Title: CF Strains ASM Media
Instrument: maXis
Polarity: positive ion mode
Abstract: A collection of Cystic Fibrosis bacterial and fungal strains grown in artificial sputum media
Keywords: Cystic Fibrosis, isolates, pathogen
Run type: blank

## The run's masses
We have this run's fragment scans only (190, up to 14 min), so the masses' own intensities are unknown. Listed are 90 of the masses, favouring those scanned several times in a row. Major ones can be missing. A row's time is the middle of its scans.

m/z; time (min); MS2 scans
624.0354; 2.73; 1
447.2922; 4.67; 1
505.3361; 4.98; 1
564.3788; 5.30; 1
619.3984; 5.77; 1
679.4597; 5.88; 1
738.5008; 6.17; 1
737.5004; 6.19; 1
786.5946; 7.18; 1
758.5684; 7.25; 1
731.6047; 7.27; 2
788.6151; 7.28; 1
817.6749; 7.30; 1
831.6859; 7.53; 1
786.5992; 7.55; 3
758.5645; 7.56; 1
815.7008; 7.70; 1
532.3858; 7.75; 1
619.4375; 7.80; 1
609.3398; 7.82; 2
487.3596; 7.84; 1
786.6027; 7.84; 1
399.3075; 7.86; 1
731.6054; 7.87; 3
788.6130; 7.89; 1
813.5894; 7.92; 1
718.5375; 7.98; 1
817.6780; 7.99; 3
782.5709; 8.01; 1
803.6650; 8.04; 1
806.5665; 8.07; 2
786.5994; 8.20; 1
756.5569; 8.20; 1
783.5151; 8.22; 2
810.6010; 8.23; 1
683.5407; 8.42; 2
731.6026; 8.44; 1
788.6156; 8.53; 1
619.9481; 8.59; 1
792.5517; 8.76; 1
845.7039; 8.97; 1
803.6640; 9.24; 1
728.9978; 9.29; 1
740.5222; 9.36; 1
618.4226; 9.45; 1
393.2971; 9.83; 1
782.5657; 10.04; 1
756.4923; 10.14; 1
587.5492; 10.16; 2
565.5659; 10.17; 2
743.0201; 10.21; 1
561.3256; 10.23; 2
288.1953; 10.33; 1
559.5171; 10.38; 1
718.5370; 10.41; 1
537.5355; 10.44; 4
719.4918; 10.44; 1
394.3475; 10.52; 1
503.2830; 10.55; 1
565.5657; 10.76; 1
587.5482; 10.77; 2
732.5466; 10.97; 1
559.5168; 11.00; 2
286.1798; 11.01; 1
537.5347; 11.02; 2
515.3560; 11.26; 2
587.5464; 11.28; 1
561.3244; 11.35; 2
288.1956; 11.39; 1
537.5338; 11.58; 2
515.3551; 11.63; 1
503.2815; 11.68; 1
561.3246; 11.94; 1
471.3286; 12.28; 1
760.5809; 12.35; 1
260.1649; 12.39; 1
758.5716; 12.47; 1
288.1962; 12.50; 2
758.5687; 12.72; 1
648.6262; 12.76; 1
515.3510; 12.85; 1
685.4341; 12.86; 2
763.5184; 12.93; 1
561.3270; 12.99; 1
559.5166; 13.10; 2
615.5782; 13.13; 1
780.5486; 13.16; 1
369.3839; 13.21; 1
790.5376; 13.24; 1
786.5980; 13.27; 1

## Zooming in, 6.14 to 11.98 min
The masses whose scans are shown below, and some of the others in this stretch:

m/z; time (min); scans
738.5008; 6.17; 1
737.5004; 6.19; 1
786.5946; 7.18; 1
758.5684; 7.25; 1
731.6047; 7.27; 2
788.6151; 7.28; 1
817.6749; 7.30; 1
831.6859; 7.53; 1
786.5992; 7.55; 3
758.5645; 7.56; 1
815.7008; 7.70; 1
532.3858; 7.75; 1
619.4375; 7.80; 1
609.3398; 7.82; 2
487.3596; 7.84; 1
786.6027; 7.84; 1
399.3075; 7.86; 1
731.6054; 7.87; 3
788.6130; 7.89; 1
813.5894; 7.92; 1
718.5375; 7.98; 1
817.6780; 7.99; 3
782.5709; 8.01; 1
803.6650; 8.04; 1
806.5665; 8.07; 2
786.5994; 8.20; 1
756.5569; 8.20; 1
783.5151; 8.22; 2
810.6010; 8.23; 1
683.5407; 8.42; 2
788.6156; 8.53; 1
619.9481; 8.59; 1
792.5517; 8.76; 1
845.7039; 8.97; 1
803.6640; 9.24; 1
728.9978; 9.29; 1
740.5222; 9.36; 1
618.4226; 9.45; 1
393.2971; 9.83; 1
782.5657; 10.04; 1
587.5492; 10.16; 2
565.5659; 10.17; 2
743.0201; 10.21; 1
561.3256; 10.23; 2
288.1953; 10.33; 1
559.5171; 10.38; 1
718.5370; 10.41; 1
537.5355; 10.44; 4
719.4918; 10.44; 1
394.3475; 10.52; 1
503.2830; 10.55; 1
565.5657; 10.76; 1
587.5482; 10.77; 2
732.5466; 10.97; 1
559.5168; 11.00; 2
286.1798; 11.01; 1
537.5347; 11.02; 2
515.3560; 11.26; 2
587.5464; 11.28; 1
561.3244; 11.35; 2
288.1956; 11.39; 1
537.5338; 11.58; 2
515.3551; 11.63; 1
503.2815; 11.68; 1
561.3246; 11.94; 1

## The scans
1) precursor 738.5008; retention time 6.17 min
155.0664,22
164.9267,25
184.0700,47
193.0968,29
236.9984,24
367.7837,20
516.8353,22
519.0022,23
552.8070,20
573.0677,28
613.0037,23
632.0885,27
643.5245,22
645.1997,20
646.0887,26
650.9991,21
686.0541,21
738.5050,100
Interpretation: Tentative composition C41H73NO8P+. This scan alone may not settle the call.

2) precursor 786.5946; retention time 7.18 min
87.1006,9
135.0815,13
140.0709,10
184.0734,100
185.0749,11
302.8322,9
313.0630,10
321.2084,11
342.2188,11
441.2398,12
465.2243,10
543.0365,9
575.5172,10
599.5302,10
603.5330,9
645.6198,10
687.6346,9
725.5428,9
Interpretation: Tentative composition C44H85NO8P+. This scan alone may not settle the call. (p = 0.80).
Peaks: 135.0815 C9H11O+; 140.0709 C7H10NO2+; 603.5330 C39H71O4+; 645.6198 C43H81O3+; 725.5428 C42H78O7P+ loss of C2H7NO

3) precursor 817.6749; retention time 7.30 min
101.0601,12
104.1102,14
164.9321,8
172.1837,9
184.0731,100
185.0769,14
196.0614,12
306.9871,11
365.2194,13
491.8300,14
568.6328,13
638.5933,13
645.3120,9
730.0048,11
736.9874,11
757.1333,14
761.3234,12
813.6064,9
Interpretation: Tentative composition C46H94N2O7P+. This scan alone may not settle the call. (p = 0.82).
Peaks: 101.0601 C5H9O2+; 196.0614 C9H10NO4+

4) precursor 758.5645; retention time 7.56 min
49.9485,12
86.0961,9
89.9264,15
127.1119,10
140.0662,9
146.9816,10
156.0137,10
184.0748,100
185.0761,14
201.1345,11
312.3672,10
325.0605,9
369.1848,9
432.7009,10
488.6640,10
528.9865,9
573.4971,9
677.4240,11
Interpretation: A weak lead: PC 34:2, C42H80NO8P, [M+H]+. (p = 0.57).
Peaks: 86.0961 C5H12N+; 127.1119 C8H15O+

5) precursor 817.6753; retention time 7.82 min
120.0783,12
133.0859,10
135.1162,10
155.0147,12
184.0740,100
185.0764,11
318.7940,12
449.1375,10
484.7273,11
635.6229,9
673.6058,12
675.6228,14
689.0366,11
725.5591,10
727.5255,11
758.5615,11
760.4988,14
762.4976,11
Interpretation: Tentative composition C46H94N2O7P+. This scan alone may not settle the call. (p = 0.72).
Peaks: 135.1162 C10H15+

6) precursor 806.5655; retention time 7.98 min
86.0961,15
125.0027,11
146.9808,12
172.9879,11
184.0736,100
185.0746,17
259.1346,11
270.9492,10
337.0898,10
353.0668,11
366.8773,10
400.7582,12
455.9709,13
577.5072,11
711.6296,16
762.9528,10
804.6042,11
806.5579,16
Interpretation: Probably PC 38:6, C46H80NO8P, as [M+H]+. (p = 0.74).
Peaks: 86.0961 C5H12N+; 259.1346 C16H19O3+

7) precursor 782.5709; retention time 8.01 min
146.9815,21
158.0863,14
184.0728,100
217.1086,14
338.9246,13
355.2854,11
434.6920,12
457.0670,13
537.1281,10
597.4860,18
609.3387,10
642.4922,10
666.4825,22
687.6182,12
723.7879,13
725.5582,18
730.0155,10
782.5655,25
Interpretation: Probably PC 36:4, C44H80NO8P, as [M+H]+. (p = 0.74).
Peaks: 217.1086 C10H17O5+; 355.2854 C21H39O4+; 666.4825 C38H69NO6P+; 782.5655 C44H81NO8P+ precursor

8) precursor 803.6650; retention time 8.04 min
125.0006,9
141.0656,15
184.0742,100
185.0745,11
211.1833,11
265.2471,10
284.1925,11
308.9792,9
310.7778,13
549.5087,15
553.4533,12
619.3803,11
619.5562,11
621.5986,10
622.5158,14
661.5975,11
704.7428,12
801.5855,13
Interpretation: Tentative composition C45H92N2O7P+. (p = 0.63).
Peaks: 125.0006 C2H6O4P+; 141.0656 C6H9N2O2+; 549.5087 C31H70N2O3P+; 621.5986 C44H77O+; 622.5158 C34H73NO6P+

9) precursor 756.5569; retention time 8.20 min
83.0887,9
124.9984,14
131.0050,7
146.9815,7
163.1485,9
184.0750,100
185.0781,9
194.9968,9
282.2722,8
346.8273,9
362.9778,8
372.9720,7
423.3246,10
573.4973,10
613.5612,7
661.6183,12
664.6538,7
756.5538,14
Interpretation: Probably PC 34:3, C42H78NO8P, as [M+H]+. (p = 0.74).
Peaks: 163.1485 C12H19+; 423.3246 C22H48O5P+; 756.5538 C42H79NO8P+ precursor

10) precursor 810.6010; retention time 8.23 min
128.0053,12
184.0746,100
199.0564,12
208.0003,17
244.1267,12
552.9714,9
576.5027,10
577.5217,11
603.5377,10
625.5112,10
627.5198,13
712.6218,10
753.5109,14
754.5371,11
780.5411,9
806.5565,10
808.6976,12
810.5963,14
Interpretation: Probably PC 38:4, C46H84NO8P, as [M+H]+. (p = 0.74).
Peaks: 208.0003 C5H7NO6P+; 577.5217 C37H69O4+; 603.5377 C39H71O4+; 712.6218 C46H82NO4+ loss of H3PO4; 754.5371 C42H77NO8P+ loss of C4H8; 810.5963 C46H85NO8P+ precursor

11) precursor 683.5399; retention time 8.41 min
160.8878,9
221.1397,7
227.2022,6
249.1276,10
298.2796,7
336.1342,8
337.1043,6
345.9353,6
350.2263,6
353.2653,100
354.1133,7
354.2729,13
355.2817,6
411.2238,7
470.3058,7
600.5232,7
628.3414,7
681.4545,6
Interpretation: Tentative composition C38H76NaO8+. This scan alone may not settle the call. (p = 0.88).
Peaks: 227.2022 C14H27O2+; 353.2653 C19H38NaO4+

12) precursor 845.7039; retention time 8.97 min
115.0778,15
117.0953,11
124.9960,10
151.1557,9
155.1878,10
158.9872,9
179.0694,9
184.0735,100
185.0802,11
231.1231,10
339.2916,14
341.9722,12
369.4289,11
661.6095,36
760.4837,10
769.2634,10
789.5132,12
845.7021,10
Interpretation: Tentative composition C48H98N2O7P+. This scan alone may not settle the call.

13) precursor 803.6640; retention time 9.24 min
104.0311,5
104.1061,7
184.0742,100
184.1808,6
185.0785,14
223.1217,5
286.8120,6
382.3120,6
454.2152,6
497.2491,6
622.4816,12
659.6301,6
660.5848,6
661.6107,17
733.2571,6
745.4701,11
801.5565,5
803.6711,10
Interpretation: Probably SM 40:1;O3, C45H91N2O7P, as [M+H]+. (p = 0.74).
Peaks: 104.1061 C5H14NO+; 382.3120 C26H40NO+; 622.4816 C33H69NO7P+; 803.6711 C45H92N2O7P+ precursor

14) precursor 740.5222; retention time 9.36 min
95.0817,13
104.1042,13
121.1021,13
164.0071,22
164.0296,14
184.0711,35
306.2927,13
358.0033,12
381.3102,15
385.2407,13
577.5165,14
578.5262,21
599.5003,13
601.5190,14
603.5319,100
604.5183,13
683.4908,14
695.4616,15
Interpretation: Tentative composition C41H75NO8P+. (p = 0.57). Likely class: Glycerophospholipids.
Peaks: 121.1021 C9H13+; 381.3102 C20H46O4P+; 577.5165 C37H69O4+; 599.5003 C39H67O4+; 601.5190 C39H69O4+; 603.5319 C39H71O4+; 695.4616 C39H68O8P+ loss of C2H7N

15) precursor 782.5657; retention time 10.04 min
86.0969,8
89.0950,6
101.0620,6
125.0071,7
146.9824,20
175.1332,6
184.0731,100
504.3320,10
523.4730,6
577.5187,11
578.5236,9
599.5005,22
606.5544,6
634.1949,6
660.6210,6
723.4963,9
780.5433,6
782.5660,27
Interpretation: Tentative composition C42H82NNaO8P+. (p = 0.85). Likely class: Glycerophospholipids.
Peaks: 86.0969 C5H12N+; 89.0950 C5H13O+; 146.9824 C2H5NaO4P+; 175.1332 C9H19O3+; 723.4963 C39H73NaO8P+ loss of C3H9N; 782.5660 C42H82NNaO8P+ precursor

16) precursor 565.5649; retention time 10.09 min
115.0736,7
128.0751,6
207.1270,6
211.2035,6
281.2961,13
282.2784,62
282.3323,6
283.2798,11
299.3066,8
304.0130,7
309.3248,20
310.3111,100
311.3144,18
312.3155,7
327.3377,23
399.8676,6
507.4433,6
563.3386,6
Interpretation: Tentatively N-[2-(hexadecanoylamino)ethyl]octadecanamide, CCCCCCCCCCCCCCCCCC(=O)NCCNC(=O)CCCCCCCCCCCCCCC or a related isomer (C36H72N2O2, [M+H]+). (p = 0.70).
Peaks: 281.2961 C18H37N2+; 282.2784 C18H36NO+; 299.3066 C18H39N2O+; 309.3248 C20H41N2+; 310.3111 C20H40NO+; 327.3377 C20H43N2O+

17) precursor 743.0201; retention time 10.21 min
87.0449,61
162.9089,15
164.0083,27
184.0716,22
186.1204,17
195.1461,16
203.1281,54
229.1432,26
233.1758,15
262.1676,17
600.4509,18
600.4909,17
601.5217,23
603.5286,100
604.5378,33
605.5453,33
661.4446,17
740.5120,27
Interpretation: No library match. No formula scored well. Small ions: 87.0449 C4H7O2+.

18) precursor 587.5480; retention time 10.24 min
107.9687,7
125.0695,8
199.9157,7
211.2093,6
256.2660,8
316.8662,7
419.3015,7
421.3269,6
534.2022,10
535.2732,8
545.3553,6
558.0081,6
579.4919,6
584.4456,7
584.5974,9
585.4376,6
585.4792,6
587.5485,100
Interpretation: Elutes with scan 16, and together they fit one molecule, C36H72N2O2, as [M+H]+ there and [M+Na]+ here. The ion is then C36H72N2NaO2+.

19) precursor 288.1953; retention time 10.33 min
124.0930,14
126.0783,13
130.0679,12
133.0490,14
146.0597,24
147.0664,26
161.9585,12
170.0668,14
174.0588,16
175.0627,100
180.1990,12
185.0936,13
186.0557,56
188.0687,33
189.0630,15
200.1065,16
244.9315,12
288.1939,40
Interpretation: Ion formula C18H26NO2+; adduct and structure open. Some main peaks are unassigned, so the spectrum may be mixed.

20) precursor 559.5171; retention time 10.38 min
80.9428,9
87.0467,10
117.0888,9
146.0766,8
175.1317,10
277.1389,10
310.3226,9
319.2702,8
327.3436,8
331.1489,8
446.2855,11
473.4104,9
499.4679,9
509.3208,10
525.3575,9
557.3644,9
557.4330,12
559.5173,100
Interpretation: Ion formula C34H68N2NaO2+; adduct and structure open. This ion alone may not settle the call.

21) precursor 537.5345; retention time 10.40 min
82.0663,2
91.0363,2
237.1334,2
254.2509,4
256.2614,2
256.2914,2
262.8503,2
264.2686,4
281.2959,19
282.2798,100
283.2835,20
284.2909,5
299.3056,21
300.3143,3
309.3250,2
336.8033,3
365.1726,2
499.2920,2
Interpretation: Tentatively N-[2-(hexadecanoylamino)ethyl]hexadecanamide, CCCCCCCCCCCCCCCC(=O)NCCNC(=O)CCCCCCCCCCCCCCC or a related isomer (C34H68N2O2, [M+H]+). (p = 0.65).
Peaks: 281.2959 C18H37N2+; 282.2798 C18H36NO+; 299.3056 C18H39N2O+

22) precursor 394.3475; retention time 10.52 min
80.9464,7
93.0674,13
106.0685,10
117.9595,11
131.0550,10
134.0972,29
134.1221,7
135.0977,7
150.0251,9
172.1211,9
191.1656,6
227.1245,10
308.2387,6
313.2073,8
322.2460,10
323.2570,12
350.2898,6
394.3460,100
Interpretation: Tentative composition C28H44N+.

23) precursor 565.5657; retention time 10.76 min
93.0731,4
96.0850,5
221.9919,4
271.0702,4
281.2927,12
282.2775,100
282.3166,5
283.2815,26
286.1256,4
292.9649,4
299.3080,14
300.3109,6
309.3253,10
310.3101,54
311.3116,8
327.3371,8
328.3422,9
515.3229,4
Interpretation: Tentative composition C36H73N2O2+. (p = 0.52).
Possible structures for C36H72N2O2 [M+H]+ (probability): N-[2-(hexadecanoylamino)ethyl]octadecanamide, CCCCCCCCCCCCCCCCCC(=O)NCCNC(=O)CCCCCCCCCCCCCCC (0.20); N-[4-(hexadecanoylamino)butyl]hexadecanamide, CCCCCCCCCCCCCCCC(=O)NCCCCNC(=O)CCCCCCCCCCCCCCC (0.05); something else (0.75)
Peaks: 282.2775 C18H36NO+; 282.3166 C19H40N+; 299.3080 C18H39N2O+; 309.3253 C20H41N2+; 310.3101 C20H40NO+; 327.3371 C20H43N2O+

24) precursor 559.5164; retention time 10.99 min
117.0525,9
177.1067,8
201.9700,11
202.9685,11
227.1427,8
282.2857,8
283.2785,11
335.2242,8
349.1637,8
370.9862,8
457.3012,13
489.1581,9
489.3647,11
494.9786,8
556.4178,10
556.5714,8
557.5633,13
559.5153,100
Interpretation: Tentative composition C34H68N2NaO2+. This ion alone may not settle the call.

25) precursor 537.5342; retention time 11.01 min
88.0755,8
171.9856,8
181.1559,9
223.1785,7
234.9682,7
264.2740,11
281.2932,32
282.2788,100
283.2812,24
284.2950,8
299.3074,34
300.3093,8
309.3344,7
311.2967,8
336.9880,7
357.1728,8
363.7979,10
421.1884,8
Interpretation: Tentative composition C34H69N2O2+. (p = 0.54).
Possible structures for C34H68N2O2 [M+H]+ (probability): N-[2-(hexadecanoylamino)ethyl]hexadecanamide, CCCCCCCCCCCCCCCC(=O)NCCNC(=O)CCCCCCCCCCCCCCC (0.32); something else (0.68)
Peaks: 88.0755 C4H10NO+; 281.2932 C18H37N2+; 282.2788 C18H36NO+; 284.2950 C18H38NO+; 299.3074 C18H39N2O+; 311.2967 C20H39O2+

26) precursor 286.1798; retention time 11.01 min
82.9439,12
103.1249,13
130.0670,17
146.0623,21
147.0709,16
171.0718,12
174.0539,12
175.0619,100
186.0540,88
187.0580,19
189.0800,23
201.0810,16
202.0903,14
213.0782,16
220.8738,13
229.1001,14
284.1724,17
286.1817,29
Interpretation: Ion C18H24NO2+, likely [M+H]+ of C18H23NO2; structure open.

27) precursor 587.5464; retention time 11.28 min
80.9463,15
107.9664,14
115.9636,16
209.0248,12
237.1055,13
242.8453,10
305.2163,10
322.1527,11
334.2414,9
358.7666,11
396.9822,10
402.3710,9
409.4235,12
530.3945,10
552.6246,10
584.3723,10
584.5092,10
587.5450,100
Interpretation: Tentative composition C36H72N2NaO2+. This ion alone may not settle the call.

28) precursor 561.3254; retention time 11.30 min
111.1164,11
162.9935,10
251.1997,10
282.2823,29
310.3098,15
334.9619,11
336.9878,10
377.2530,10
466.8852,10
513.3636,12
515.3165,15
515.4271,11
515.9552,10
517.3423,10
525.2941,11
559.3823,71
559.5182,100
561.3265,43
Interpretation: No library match. No formula scored well. Losses from the precursor: CH2O2 to 515.3165. Small ions: 111.1164 C8H15+.

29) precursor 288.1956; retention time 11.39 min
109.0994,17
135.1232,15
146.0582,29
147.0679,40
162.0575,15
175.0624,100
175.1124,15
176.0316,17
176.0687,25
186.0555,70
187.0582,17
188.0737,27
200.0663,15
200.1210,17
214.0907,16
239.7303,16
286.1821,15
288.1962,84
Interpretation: Ion formula C18H26NO2+; adduct and structure open. Some main peaks are unassigned, so the spectrum may be mixed.

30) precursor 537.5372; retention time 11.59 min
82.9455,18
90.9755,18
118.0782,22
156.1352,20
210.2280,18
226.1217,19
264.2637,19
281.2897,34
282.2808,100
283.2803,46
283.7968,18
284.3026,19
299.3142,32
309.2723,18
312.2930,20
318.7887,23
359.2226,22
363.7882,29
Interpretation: Tentative composition C34H69N2O2+. This scan alone may not settle the call. Some main peaks are unassigned, so the spectrum may be mixed.

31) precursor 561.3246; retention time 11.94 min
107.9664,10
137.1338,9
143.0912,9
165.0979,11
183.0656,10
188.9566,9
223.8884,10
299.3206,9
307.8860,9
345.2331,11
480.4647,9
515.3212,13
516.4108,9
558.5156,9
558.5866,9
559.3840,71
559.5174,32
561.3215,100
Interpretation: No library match. No formula scored well. Losses from the precursor: CH2O2 to 515.3212. Small ions: 137.1338 C10H17+.

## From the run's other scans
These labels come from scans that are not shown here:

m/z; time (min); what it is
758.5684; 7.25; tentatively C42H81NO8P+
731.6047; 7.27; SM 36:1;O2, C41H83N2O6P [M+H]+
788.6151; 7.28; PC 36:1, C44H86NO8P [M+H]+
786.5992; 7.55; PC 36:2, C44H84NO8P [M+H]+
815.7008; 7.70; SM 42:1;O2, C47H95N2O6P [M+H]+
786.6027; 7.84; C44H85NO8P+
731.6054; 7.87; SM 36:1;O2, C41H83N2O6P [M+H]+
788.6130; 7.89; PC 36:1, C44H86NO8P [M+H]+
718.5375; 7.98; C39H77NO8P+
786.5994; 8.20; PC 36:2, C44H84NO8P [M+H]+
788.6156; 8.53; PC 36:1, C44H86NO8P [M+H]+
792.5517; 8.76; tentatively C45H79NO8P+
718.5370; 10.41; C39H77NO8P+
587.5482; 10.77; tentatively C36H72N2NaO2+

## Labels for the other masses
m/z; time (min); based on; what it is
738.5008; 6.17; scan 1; tentatively C41H73NO8P+
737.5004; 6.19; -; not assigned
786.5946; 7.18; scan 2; tentatively C44H85NO8P+
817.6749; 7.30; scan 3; tentatively C46H94N2O7P+
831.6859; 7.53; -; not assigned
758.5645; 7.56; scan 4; tentatively PC 34:2, C42H80NO8P [M+H]+
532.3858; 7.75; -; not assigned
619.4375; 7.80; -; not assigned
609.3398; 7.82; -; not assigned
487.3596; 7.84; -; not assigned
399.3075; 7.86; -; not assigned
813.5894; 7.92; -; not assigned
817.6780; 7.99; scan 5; tentatively C46H94N2O7P+
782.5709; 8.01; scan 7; likely PC 36:4, C44H80NO8P [M+H]+
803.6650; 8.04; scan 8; tentatively C45H92N2O7P+
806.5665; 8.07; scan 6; likely PC 38:6, C46H80NO8P [M+H]+
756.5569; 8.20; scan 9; likely PC 34:3, C42H78NO8P [M+H]+
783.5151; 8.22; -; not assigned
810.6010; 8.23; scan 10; likely PC 38:4, C46H84NO8P [M+H]+
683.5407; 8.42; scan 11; tentatively C38H76NaO8+
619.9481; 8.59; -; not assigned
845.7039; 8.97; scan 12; tentatively C48H98N2O7P+
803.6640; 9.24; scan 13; likely SM 40:1;O3, C45H91N2O7P [M+H]+
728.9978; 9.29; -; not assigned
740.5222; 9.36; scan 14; tentatively C41H75NO8P+
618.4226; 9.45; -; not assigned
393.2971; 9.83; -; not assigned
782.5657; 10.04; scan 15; tentatively C42H82NNaO8P+
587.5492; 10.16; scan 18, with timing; probably [M+Na]+ of the molecule that gives 565.5659 (tentatively N-[2-(hexadecanoylamino)ethyl]octadecanamide or an isomer), usually a lab contaminant
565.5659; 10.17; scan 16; tentatively N-[2-(hexadecanoylamino)ethyl]octadecanamide or an isomer, C36H72N2O2 [M+H]+, usually a lab contaminant
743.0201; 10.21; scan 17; not assigned
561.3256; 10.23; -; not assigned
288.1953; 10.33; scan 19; probably C18H26NO2+ (the spectrum may be mixed)
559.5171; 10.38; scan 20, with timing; probably [M+Na]+ of the molecule that gives 537.5355 (tentatively N-[2-(hexadecanoylamino)ethyl]hexadecanamide or an isomer), usually a lab contaminant
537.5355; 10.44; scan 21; tentatively N-[2-(hexadecanoylamino)ethyl]hexadecanamide or an isomer, C34H68N2O2 [M+H]+, usually a lab contaminant
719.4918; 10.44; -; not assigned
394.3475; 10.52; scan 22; tentatively C28H44N+
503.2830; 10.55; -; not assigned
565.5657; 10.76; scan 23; tentatively C36H73N2O2+
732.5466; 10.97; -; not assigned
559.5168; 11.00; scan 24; tentatively C34H68N2NaO2+
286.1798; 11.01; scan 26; probably C18H23NO2 [M+H]+
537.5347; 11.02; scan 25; tentatively C34H69N2O2+
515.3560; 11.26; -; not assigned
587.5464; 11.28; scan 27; tentatively C36H72N2NaO2+
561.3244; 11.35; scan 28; not assigned
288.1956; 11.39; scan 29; probably C18H26NO2+ (the spectrum may be mixed)
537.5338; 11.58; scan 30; tentatively C34H69N2O2+ (the spectrum may be mixed)
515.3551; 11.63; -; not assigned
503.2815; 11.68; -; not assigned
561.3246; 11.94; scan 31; not assigned

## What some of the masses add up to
- At 10.17 min, 2 masses probably come from one molecule, tentatively N-[2-(hexadecanoylamino)ethyl]octadecanamide or an isomer (C36H72N2O2), usually a lab contaminant: 565.5659 [M+H]+ and 587.5492 [M+Na]+.
- At 10.44 min, 2 masses probably come from one molecule, tentatively N-[2-(hexadecanoylamino)ethyl]hexadecanamide or an isomer (C34H68N2O2), usually a lab contaminant: 537.5355 [M+H]+ and 559.5171 [M+Na]+.